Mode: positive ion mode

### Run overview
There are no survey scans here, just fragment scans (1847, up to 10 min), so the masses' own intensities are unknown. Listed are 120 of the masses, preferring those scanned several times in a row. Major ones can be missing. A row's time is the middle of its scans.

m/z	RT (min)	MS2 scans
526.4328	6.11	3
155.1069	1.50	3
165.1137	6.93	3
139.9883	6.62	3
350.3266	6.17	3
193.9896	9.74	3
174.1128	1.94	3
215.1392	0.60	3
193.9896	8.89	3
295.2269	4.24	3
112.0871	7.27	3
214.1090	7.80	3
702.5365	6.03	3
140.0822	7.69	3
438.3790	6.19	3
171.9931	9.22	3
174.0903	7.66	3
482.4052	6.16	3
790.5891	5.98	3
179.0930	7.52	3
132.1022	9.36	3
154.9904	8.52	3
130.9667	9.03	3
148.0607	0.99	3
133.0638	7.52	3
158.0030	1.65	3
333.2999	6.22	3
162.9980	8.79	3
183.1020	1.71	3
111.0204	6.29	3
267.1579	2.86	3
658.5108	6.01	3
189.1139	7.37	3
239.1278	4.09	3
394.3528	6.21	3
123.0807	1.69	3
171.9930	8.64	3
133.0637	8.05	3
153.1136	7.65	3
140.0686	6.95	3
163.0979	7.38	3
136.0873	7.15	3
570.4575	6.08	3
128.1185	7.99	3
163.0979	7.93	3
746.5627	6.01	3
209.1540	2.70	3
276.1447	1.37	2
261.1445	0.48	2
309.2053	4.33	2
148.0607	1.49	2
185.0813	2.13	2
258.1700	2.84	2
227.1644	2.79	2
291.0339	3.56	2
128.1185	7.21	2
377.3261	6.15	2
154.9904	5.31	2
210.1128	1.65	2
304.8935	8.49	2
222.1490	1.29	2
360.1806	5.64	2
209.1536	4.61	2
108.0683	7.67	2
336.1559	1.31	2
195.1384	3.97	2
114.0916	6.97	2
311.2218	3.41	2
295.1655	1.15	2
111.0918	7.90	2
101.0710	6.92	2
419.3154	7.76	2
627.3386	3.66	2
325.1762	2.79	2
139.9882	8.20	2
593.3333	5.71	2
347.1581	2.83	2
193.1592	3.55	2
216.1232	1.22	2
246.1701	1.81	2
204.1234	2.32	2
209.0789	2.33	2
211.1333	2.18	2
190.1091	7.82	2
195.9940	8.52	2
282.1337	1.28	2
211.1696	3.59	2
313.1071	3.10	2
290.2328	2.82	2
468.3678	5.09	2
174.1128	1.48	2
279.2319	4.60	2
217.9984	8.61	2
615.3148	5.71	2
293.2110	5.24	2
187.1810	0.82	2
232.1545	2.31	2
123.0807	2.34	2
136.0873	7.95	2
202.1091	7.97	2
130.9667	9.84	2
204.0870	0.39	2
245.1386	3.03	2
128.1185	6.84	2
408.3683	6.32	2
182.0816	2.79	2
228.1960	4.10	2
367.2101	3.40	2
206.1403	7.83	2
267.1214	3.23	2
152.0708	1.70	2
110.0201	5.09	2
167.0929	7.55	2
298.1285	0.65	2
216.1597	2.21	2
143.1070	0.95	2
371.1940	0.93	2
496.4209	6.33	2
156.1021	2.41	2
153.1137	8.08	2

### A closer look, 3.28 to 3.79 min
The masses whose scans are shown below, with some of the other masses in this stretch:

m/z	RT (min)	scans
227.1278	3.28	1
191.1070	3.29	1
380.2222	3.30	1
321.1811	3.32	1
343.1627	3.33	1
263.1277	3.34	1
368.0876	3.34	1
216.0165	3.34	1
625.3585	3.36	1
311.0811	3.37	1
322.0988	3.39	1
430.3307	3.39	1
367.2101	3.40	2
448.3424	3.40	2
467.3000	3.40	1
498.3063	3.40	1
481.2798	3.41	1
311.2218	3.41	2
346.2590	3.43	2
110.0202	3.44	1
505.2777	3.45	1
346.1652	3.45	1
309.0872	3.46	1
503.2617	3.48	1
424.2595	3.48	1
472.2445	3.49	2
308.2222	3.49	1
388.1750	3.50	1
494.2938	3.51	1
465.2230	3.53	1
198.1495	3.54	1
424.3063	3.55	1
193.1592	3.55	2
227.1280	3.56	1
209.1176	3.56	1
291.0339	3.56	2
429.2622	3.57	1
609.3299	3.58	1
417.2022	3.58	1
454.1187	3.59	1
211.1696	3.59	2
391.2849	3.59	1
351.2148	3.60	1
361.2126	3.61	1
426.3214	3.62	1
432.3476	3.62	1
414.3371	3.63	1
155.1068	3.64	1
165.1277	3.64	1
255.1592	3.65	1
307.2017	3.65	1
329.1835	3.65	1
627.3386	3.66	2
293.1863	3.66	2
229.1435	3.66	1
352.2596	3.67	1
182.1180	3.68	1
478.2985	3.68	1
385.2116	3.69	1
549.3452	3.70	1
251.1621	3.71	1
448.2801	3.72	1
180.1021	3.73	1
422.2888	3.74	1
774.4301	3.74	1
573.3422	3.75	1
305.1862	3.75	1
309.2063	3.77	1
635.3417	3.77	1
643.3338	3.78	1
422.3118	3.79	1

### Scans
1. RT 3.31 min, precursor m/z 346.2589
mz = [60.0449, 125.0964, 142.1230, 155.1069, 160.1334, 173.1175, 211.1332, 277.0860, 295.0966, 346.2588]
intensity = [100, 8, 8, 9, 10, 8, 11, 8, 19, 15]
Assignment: Ion formula C18H36NO5+; adduct and structure open. This scan alone may not settle the call. Estimated probability 0.94.
Peak assignments:
125.0964 C8H13O+
155.1069 C9H15O2+
160.1334 C8H18NO2+
173.1175 C9H17O3+
346.2588 C18H36NO5+ (precursor)

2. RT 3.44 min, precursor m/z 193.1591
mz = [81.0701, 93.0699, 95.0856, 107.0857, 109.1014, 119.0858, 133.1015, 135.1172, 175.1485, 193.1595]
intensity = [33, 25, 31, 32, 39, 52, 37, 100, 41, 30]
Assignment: C13H21O+; most likely C13H20O as [M+H]+. No structure assigned. Estimated probability 1.00.
Peak assignments:
81.0701 C6H9+
93.0699 C7H9+
95.0856 C7H11+ (C6H10O lost)
107.0857 C8H11+ (C5H10O lost)
109.1014 C8H13+ (C5H8O lost)
119.0858 C9H11+ (C4H10O lost)
133.1015 C10H13+ (C3H8O lost)
135.1172 C10H15+ (C3H6O lost)
175.1485 C13H19+ (H2O lost)
193.1595 C13H21O+ (precursor)
Ranked candidates for C13H20O [M+H]+:
0.40 Ionone, CC(=O)C=CC1C(C)=CCCC1(C)C
0.11 pseudoionone, CC(=O)C=CC=C(C)CCC=C(C)C
0.49 something else

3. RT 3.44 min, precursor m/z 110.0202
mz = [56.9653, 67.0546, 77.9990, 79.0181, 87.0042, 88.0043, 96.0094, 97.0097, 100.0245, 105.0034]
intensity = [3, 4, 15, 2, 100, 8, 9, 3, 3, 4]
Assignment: Reads as inorganic or metal-containing ion. This scan alone may not settle the call. Estimated probability 0.89.

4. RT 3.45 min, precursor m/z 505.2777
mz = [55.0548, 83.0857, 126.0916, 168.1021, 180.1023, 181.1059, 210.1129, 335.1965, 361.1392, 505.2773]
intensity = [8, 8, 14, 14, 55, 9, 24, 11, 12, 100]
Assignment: Tentative composition C26H42NaO8+. This ion alone may not settle the call.

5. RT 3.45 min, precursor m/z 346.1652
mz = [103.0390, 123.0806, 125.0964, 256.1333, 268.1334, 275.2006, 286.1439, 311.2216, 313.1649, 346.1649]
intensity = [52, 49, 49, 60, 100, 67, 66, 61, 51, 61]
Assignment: Tentative composition C19H24NO5+. Estimated probability 0.63.
Peak assignments:
103.0390 C4H7O3+
123.0806 C8H11O+
125.0964 C8H13O+
256.1333 C16H18NO2+ (C3H6O3 lost)
268.1334 C17H18NO2+ (C2H6O3 lost)
286.1439 C17H20NO3+ (C2H4O2 lost)
346.1649 C19H24NO5+ (precursor)

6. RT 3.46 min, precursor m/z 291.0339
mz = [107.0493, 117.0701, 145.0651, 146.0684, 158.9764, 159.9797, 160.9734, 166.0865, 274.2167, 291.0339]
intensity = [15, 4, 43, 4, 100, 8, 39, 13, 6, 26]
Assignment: Tentative composition C16H13Cl2O+. Estimated probability 0.89.
Peak assignments:
107.0493 C7H7O+
117.0701 C9H9+
145.0651 C10H9O+
158.9764 C7H5Cl2+
291.0339 C16H13Cl2O+ (precursor)

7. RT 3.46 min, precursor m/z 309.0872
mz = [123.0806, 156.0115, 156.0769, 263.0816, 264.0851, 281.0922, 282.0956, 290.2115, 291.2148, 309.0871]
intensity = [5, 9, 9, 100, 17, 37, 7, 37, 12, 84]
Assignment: [M+H]+ of C17H12N2O4, probably Flazin, O=C(O)c1cc2c([nH]c3ccccc32)c(-c2ccc(CO)o2)n1. Estimated probability 0.76.
Peak assignments:
263.0816 C16H11N2O2+ (CH2O2 lost)
281.0922 C16H13N2O3+ (CO lost)
309.0871 C17H13N2O4+ (precursor)
Ranked candidates for C17H12N2O4 [M+H]+:
0.76 Flazin, O=C(O)c1cc2c([nH]c3ccccc32)c(-c2ccc(CO)o2)n1
0.24 something else

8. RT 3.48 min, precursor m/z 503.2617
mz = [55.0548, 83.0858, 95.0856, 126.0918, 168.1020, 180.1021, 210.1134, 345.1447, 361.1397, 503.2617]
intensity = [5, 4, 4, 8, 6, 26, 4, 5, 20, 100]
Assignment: Tentative composition C26H40NaO8+. This ion alone may not settle the call.

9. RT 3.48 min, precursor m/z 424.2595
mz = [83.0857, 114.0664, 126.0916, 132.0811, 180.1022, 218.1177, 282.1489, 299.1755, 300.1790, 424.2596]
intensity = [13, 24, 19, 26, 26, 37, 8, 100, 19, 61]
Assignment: Tentative composition C25H34N3O3+. Estimated probability 0.51.
Peak assignments:
83.0857 C6H11+
114.0664 C4H8N3O+
126.0916 C7H12NO+
132.0811 C9H10N+
180.1022 C10H14NO2+
218.1177 C13H16NO2+
282.1489 C18H20NO2+
299.1755 C18H23N2O2+
424.2596 C25H34N3O3+ (precursor)

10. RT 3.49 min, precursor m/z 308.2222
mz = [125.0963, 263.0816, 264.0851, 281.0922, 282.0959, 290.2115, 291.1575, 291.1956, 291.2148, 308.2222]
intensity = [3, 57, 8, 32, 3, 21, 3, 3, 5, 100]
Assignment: Ion formula C18H30NO3+; adduct and structure open.

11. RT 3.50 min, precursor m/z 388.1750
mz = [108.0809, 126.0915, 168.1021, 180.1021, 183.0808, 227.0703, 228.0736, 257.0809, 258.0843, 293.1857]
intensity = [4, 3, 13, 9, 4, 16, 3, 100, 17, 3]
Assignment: C21H26NO6+; most likely C21H22O6 as [M+NH4]+. No structure assigned. Estimated probability 0.71.
Peak assignments:
168.1021 C9H14NO2+
180.1021 C10H14NO2+
227.0703 C14H11O3+
257.0809 C15H13O4+
Ranked candidates for C21H22O6 [M+NH4]+:
0.16 CC(C)=CCC(OC(=O)C=C(C)C)C1=CC(=O)c2c(O)ccc(O)c2C1=O
0.84 something else

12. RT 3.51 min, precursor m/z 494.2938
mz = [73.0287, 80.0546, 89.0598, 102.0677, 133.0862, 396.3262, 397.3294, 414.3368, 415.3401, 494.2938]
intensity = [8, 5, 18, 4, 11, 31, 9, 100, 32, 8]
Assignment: C27H44NO5S+; most likely C27H43NO5S as [M+H]+. No structure assigned. Estimated probability 0.79.
Peak assignments:
73.0287 C3H5O2+
396.3262 C27H42NO+ (H2O4S lost)
414.3368 C27H44NO2+ (SO3 lost)
494.2938 C27H44NO5S+ (precursor)

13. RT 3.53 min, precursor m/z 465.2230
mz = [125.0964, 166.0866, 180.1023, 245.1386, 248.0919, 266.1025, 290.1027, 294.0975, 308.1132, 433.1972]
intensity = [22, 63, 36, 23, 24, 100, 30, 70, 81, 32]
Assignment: Formula candidates: C23H33N2O8+ 0.43. Mass differences fit CH4O to 433.1972. Small ions: 166.0866 C9H12NO2+, 125.0964 C8H13O+.

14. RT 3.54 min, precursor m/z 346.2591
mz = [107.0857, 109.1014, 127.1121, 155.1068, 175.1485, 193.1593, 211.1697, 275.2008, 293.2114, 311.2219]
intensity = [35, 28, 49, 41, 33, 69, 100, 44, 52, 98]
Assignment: C18H36NO5+; most likely C18H32O5 as [M+NH4]+. No structure assigned. Estimated probability 0.92.
Peak assignments:
107.0857 C8H11+
109.1014 C8H13+
127.1121 C8H15O+
155.1068 C9H15O2+
175.1485 C13H19+
211.1697 C13H23O2+
275.2008 C18H27O2+
293.2114 C18H29O3+ (2 H2O + NH3 lost)
311.2219 C18H31O4+ (H2O + NH3 lost)

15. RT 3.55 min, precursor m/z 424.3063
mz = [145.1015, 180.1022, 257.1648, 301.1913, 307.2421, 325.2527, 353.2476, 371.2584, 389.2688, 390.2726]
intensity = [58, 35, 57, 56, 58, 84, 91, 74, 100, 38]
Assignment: Ion formula C24H42NO5+; adduct and structure open. Estimated probability 0.94. Likely class: Steroids and steroid derivatives.
Peak assignments:
145.1015 C11H13+
180.1022 C10H14NO2+
307.2421 C23H31+
325.2527 C23H33O+
353.2476 C24H33O2+
371.2584 C24H35O3+ (2 H2O + NH3 lost)
389.2688 C24H37O4+ (H2O + NH3 lost)

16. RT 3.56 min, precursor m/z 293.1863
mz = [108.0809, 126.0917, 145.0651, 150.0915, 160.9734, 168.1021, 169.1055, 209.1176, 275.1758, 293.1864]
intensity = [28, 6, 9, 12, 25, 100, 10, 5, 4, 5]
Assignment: Ion formula C16H25N2O3+; adduct and structure open. May be an in-source fragment. Estimated probability 0.98.
Peak assignments:
108.0809 C7H10N+
126.0917 C7H12NO+
145.0651 C10H9O+
150.0915 C9H12NO+
168.1021 C9H14NO2+
209.1176 C12H17O3+ (C4H8N2 lost)
275.1758 C16H23N2O2+ (H2O lost)
293.1864 C16H25N2O3+ (precursor)

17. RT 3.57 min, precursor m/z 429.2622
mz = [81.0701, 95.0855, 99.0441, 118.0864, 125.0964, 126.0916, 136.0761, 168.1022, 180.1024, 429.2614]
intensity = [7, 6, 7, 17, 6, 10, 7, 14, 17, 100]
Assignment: Small ions: 168.1022 C9H14NO2+, 136.0761 C8H10NO+, 126.0916 C7H12NO+, 125.0964 C8H13O+, 118.0864 C5H12NO2+, 99.0441 C5H7O2+, 95.0855 C7H11+, 81.0701 C6H9+. Commonly read as 136.0761 (tyrosine immonium), though other structures fit.

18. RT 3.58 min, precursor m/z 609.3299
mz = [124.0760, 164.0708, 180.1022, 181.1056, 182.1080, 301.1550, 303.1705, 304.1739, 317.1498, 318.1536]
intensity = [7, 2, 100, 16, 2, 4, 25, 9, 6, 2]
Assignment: Tentative composition C33H45N4O7+. Estimated probability 0.87.
Peak assignments:
124.0760 C7H10NO+
180.1022 C10H14NO2+
301.1550 C17H21N2O3+
303.1705 C17H23N2O3+
317.1498 C17H21N2O4+

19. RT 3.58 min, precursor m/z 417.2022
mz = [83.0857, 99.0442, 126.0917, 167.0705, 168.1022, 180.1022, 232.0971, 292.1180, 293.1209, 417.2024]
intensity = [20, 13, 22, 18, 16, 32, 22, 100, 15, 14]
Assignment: Tentative composition C22H29N2O6+. This scan alone may not settle the call. Estimated probability 0.75.
Peak assignments:
83.0857 C6H11+
99.0442 C5H7O2+
126.0917 C7H12NO+
167.0705 C9H11O3+
168.1022 C9H14NO2+
180.1022 C10H14NO2+
232.0971 C13H14NO3+
292.1180 C15H18NO5+
417.2024 C22H29N2O6+ (precursor)

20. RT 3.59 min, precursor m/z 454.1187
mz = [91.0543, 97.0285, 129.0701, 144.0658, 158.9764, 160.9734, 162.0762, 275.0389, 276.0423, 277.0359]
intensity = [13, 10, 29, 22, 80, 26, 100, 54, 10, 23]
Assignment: C22H26Cl2NO5+; most likely C22H25Cl2NO5 as [M+H]+. No structure assigned. Estimated probability 0.98.
Peak assignments:
91.0543 C7H7+
97.0285 C5H5O2+
129.0701 C10H9+
144.0658 C6H10NO3+
158.9764 C7H5Cl2+
162.0762 C6H12NO4+
275.0389 C16H13Cl2+
Ranked candidates for C22H25Cl2NO5 [M+H]+:
0.11 OCC1OC(NC2CCC(c3ccc(Cl)c(Cl)c3)c3ccccc32)C(O)C(O)C1O
0.04 O=C(CNC1CCC(c2ccc(Cl)c(Cl)c2)c2ccccc21)C(O)C(O)C(O)CO (in silico)
0.85 something else

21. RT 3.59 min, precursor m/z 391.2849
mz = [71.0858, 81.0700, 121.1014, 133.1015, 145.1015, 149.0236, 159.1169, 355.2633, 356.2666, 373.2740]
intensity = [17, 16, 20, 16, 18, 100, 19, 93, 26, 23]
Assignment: Ion formula C24H39O4+; adduct and structure open. Estimated probability 1.00.
Peak assignments:
71.0858 C5H11+
81.0700 C6H9+
121.1014 C9H13+
133.1015 C10H13+
145.1015 C11H13+
149.0236 C8H5O3+
159.1169 C12H15+
355.2633 C24H35O2+ (2 H2O lost)
373.2740 C24H37O3+ (H2O lost)

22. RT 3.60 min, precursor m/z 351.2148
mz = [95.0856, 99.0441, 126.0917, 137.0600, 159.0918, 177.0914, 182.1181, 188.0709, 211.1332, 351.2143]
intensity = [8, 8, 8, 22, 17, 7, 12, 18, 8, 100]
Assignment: C18H32NaO5+; most likely C18H32O5 as [M+Na]+. No structure assigned. This scan alone may not settle the call. Estimated probability 0.81.
Peak assignments:
95.0856 C7H11+
99.0441 C5H7O2+
137.0600 C8H9O2+
177.0914 C11H13O2+
211.1332 C12H19O3+
351.2143 C18H32NaO5+ (precursor)

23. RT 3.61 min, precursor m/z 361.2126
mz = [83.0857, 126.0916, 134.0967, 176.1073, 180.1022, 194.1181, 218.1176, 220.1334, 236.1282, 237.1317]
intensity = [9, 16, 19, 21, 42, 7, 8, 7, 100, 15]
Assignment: Tentative composition C20H29N2O4+. This scan alone may not settle the call. Estimated probability 0.72.
Peak assignments:
83.0857 C6H11+
126.0916 C7H12NO+
134.0967 C9H12N+
176.1073 C11H14NO+
180.1022 C10H14NO2+
194.1181 C11H16NO2+
218.1176 C13H16NO2+
220.1334 C13H18NO2+
236.1282 C13H18NO3+

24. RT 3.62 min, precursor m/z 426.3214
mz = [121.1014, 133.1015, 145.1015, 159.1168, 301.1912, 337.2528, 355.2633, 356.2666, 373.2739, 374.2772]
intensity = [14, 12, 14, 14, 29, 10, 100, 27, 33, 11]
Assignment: Ion formula C24H44NO5+; adduct and structure open. Estimated probability 1.00.
Peak assignments:
121.1014 C9H13+
133.1015 C10H13+
145.1015 C11H13+
159.1168 C12H15+
337.2528 C24H33O+
355.2633 C24H35O2+
373.2739 C24H37O3+ (2 H2O + NH3 lost)

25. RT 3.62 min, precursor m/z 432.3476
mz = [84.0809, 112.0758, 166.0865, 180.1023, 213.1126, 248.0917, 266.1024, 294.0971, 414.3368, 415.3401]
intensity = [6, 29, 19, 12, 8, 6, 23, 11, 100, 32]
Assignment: C27H46NO3+; most likely C27H45NO3 as [M+H]+. No structure assigned. Estimated probability 0.95.
Peak assignments:
84.0809 C5H10N+
112.0758 C6H10NO+
166.0865 C9H12NO2+
180.1023 C10H14NO2+
414.3368 C27H44NO2+ (H2O lost)

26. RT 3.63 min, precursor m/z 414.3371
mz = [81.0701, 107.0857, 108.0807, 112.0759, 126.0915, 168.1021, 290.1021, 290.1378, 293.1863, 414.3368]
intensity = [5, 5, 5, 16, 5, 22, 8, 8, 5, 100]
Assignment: Comes out with scan 25, and together they fit one molecule, C27H45NO3, as [M+H]+ there and [M+H-H2O]+ here. That would make the ion C27H44NO2+.
Peak assignments:
81.0701 C6H9+
107.0857 C8H11+
108.0807 C7H10N+
112.0759 C6H10NO+
126.0915 C7H12NO+
168.1021 C9H14NO2+
414.3368 C27H44NO2+ (precursor)
Ranked candidates for C27H43NO2 [M+H]+:
0.07 CC1C=CC2(NC1)OC1CC3C4CCC5CC(O)CCC5(C)C4CCC3(C)C1C2C (in silico)
0.05 CC1CN=C(C(=O)C(C)C2CCC3C4CCC5CC(O)CCC5(C)C4CCC23C)C1
0.04 CC1CNC2=C(C1)OC1CC3C4CCC5CC(O)CCC5(C)C4CCC3(C)C1C2C
0.84 something else

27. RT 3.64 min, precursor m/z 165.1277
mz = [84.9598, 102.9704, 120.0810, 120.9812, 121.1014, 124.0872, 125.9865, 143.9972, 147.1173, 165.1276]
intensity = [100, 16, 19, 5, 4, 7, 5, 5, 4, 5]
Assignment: Small ions: 124.0872 C6H10N3+, 120.0810 C8H10N+. Commonly read as 120.0810 (phenylalanine immonium), though other structures fit.

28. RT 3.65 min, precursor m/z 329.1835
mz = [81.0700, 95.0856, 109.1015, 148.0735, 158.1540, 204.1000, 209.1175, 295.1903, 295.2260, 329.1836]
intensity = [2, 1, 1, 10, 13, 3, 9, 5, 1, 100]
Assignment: Tentative composition C17H26N2NaO3+. This scan alone may not settle the call. Estimated probability 0.71.
Peak assignments:
81.0700 C6H9+
95.0856 C7H11+
109.1015 C8H13+
148.0735 C7H11NNaO+
158.1540 C9H20NO+
204.1000 C10H15NNaO2+
209.1175 C12H17O3+
329.1836 C17H26N2NaO3+ (precursor)

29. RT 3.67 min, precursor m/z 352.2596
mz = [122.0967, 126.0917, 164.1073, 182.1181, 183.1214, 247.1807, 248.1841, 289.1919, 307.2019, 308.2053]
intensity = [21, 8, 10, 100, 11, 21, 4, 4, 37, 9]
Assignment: Tentative composition C19H34N3O3+. Estimated probability 0.82.
Peak assignments:
122.0967 C8H12N+
126.0917 C7H12NO+
164.1073 C10H14NO+
182.1181 C10H16NO2+
247.1807 C15H23N2O+
307.2019 C17H27N2O3+ (C2H7N lost)

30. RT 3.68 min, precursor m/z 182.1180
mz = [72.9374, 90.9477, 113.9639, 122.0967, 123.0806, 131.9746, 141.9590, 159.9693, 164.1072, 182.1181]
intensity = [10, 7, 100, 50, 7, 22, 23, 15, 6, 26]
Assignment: Ion formula C10H16NO2+; adduct and structure open. This scan alone may not settle the call. Some main peaks are unassigned, so the spectrum may be mixed.

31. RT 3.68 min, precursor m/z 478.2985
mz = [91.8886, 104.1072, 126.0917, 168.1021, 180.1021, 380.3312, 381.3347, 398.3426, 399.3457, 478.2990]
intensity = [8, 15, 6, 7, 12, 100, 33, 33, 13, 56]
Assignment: Tentative composition C27H44NO4S+. Estimated probability 0.61.
Peak assignments:
104.1072 C5H14NO+
126.0917 C7H12NO+
168.1021 C9H14NO2+
180.1021 C10H14NO2+
380.3312 C27H42N+ (H2O4S lost)
398.3426 C27H44NO+ (SO3 lost)
478.2990 C27H44NO4S+ (precursor)

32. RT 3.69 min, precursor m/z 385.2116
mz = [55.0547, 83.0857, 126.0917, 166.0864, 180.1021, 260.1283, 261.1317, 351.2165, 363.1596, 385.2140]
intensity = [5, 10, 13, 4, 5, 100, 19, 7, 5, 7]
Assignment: Small ions: 126.0917 C7H12NO+, 83.0857 C6H11+, 55.0547 C4H7+.

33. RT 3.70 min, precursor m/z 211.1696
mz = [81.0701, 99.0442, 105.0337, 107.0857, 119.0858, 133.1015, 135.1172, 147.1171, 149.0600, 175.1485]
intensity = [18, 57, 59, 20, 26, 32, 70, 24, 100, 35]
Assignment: C13H23O2+; most likely C13H22O2 as [M+H]+. No structure assigned. Estimated probability 0.99.
Peak assignments:
81.0701 C6H9+
99.0442 C5H7O2+
107.0857 C8H11+
133.1015 C10H13+
135.1172 C10H15+ (C3H8O2 lost)
147.1171 C11H15+
175.1485 C13H19+ (2 H2O lost)

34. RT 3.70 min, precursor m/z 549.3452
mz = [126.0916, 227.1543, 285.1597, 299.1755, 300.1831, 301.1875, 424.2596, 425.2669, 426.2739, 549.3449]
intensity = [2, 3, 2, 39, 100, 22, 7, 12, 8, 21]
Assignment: C32H45N4O4+; most likely C32H44N4O4 as [M+H]+. No structure assigned. This scan alone may not settle the call. Estimated probability 0.87.
Peak assignments:
299.1755 C18H23N2O2+
300.1831 C18H24N2O2+•
424.2596 C25H34N3O3+
425.2669 C25H35N3O3+•
549.3449 C32H45N4O4+ (precursor)

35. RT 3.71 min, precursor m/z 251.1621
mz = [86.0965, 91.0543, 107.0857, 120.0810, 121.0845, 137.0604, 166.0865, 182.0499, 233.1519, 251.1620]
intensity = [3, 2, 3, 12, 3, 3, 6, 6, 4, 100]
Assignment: Mass differences fit H2O to 233.1519. Small ions: 86.0965 C5H12N+. Commonly read as 86.0965 (leucine or isoleucine immonium), though other structures fit.

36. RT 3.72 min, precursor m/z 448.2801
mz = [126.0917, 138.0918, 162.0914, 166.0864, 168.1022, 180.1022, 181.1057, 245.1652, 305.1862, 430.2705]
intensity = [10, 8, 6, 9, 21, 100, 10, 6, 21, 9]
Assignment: Tentative composition C24H38N3O5+. Estimated probability 0.61.
Peak assignments:
126.0917 C7H12NO+
138.0918 C8H12NO+
162.0914 C10H12NO+
166.0864 C9H12NO2+
168.1022 C9H14NO2+
180.1022 C10H14NO2+
245.1652 C15H21N2O+
305.1862 C17H25N2O3+
430.2705 C24H36N3O4+ (H2O lost)

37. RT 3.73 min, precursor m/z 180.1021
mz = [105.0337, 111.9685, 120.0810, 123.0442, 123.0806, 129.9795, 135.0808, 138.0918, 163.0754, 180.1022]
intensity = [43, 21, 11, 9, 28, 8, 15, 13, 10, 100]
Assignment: Ion formula C10H14NO2+; adduct and structure open. May be an in-source fragment. Estimated probability 1.00.
Peak assignments:
105.0337 C7H5O+ (C3H9NO lost)
120.0810 C8H10N+ (C2H4O2 lost)
123.0442 C7H7O2+ (C3H7N lost)
123.0806 C8H11O+ (C2H3NO lost)
135.0808 C9H11O+ (CH3NO lost)
138.0918 C8H12NO+ (C2H2O lost)
163.0754 C10H11O2+ (NH3 lost)
180.1022 C10H14NO2+ (precursor)

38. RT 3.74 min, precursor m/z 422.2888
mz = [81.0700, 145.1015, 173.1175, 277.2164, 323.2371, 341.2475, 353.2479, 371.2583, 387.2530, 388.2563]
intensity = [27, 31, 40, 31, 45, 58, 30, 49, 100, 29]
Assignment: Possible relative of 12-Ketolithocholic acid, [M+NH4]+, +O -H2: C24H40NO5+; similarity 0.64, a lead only. Mass differences fit H2O + NH3 to 387.2530. Small ions: 173.1175 C9H17O3+, 145.1015 C11H13+, 81.0700 C6H9+.

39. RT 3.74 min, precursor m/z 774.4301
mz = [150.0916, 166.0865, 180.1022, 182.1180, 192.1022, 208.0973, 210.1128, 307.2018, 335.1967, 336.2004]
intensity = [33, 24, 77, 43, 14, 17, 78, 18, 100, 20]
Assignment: Small ions: 166.0865 C9H12NO2+, 150.0916 C9H12NO+.

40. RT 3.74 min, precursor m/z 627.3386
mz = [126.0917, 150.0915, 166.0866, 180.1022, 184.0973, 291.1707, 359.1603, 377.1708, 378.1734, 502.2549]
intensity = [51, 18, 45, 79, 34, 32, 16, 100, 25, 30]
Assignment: C33H47N4O8+; most likely C33H46N4O8 as [M+H]+. No structure assigned. Estimated probability 0.91.
Peak assignments:
126.0917 C7H12NO+
150.0915 C9H12NO+
166.0866 C9H12NO2+
180.1022 C10H14NO2+
184.0973 C9H14NO3+
291.1707 C16H23N2O3+
359.1603 C19H23N2O5+
377.1708 C19H25N2O6+
502.2549 C26H36N3O7+

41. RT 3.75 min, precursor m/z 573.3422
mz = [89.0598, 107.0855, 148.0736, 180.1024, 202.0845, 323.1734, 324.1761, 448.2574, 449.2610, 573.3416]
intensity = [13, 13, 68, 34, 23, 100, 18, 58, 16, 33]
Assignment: Small ions: 107.0855 C8H11+, 89.0598 C4H9O2+.

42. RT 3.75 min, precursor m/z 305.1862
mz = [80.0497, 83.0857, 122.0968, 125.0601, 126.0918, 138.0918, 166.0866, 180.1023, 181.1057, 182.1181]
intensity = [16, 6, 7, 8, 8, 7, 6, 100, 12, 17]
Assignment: Tentative composition C17H25N2O3+. May be an in-source fragment. Estimated probability 0.51.
Peak assignments:
80.0497 C5H6N+
83.0857 C6H11+
122.0968 C8H12N+
125.0601 C7H9O2+
126.0918 C7H12NO+
138.0918 C8H12NO+
166.0866 C9H12NO2+
180.1023 C10H14NO2+
182.1181 C10H16NO2+

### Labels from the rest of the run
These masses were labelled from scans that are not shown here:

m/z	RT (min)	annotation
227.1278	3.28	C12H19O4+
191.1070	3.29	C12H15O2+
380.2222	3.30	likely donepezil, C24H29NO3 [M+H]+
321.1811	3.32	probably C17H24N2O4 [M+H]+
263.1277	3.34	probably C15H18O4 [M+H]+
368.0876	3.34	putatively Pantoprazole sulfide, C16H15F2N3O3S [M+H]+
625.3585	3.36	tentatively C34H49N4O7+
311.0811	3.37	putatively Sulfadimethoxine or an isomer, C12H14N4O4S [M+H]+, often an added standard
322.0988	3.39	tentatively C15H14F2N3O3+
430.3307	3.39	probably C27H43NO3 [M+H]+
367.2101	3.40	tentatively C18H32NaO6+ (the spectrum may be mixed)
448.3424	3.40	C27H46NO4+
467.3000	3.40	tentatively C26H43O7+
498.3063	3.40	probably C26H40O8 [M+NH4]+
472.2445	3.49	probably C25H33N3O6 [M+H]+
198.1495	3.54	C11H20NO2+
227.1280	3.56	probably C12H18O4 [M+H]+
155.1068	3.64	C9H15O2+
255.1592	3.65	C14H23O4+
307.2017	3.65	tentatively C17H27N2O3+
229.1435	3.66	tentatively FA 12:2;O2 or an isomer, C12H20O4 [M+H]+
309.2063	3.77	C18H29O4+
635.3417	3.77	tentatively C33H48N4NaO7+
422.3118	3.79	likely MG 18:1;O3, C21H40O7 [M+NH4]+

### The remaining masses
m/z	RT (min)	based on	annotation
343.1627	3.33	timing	probably [M+Na]+ of the molecule that gives 321.1811 (C17H24N2O4)
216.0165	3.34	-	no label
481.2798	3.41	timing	probably [M+H]+ of the molecule that gives 498.3063 (C26H40O8)
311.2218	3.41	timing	probably [M+H-H2O]+ of the molecule that gives 346.2590 (C18H32O5)
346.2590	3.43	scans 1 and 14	probably C18H32O5 [M+NH4]+
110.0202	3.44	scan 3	probably an inorganic or metal-containing ion
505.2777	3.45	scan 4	tentatively C26H42NaO8+
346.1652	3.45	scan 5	tentatively C19H24NO5+
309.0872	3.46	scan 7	likely Flazin, C17H12N2O4 [M+H]+
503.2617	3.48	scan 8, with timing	probably [M+Na]+ of the molecule that gives 498.3063 (C26H40O8)
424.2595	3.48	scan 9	tentatively C25H34N3O3+
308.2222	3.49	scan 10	probably C18H30NO3+
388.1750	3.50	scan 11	probably C21H22O6 [M+NH4]+
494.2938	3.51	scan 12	probably C27H43NO5S [M+H]+
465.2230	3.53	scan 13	no label
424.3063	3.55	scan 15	C24H42NO5+
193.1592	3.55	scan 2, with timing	probably [M+H-H2O]+ of the molecule that gives 211.1696 (C13H22O2)
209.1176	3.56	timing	probably [M+H-H2O]+ of the molecule that gives 227.1280 (C12H18O4)
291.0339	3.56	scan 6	tentatively C16H13Cl2O+
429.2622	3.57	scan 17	no label
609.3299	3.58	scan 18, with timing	probably [M+H-H2O]+ of the molecule that gives 627.3386 (C33H46N4O8)
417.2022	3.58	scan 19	tentatively C22H29N2O6+
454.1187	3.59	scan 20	probably C22H25Cl2NO5 [M+H]+
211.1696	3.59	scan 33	probably C13H22O2 [M+H]+
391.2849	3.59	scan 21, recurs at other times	C24H39O4+ (perhaps background, or a peak's tail)
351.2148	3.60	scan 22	probably C18H32O5 [M+Na]+
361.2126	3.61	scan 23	tentatively C20H29N2O4+
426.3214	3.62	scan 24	C24H44NO5+
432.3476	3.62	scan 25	probably C27H45NO3 [M+H]+
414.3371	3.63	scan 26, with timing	probably [M+H-H2O]+ of the molecule that gives 432.3476 (C27H45NO3)
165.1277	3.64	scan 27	no label
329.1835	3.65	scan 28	tentatively C17H26N2NaO3+
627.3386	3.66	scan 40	probably C33H46N4O8 [M+H]+
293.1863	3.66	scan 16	C16H25N2O3+
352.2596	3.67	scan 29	tentatively C19H34N3O3+
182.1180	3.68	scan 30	probably C10H16NO2+ (the spectrum may be mixed)
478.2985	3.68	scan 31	tentatively C27H44NO4S+
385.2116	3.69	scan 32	no label
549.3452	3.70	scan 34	probably C32H44N4O4 [M+H]+
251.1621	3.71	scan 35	no label
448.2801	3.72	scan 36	tentatively C24H38N3O5+
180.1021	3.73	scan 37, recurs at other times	C10H14NO2+ (perhaps background, or a peak's tail)
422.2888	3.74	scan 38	no label
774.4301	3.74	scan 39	no label
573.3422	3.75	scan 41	no label
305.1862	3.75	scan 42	tentatively C17H25N2O3+
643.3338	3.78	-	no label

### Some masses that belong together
- At 3.32 min, 2 masses probably come from one molecule, C17H24N2O4: 321.1811 [M+H]+ and 343.1627 [M+Na]+.
- At 3.40 min, 3 masses probably come from one molecule, C26H40O8: 498.3063 [M+NH4]+, 481.2798 [M+H]+ and 503.2617 [M+Na]+.
- At 3.43 min, 2 masses probably come from one molecule, C18H32O5: 346.2590 [M+NH4]+ and 311.2218 [M+H-H2O]+.
- At 3.56 min, 2 masses probably come from one molecule, C12H18O4: 227.1280 [M+H]+ and 209.1176 [M+H-H2O]+.
- At 3.59 min, 2 masses probably come from one molecule, C13H22O2: 211.1696 [M+H]+ and 193.1592 [M+H-H2O]+.
- At 3.62 min, 2 masses probably come from one molecule, C27H45NO3: 432.3476 [M+H]+ and 414.3371 [M+H-H2O]+.
- At 3.66 min, 2 masses probably come from one molecule, C33H46N4O8: 627.3386 [M+H]+ and 609.3299 [M+H-H2O]+.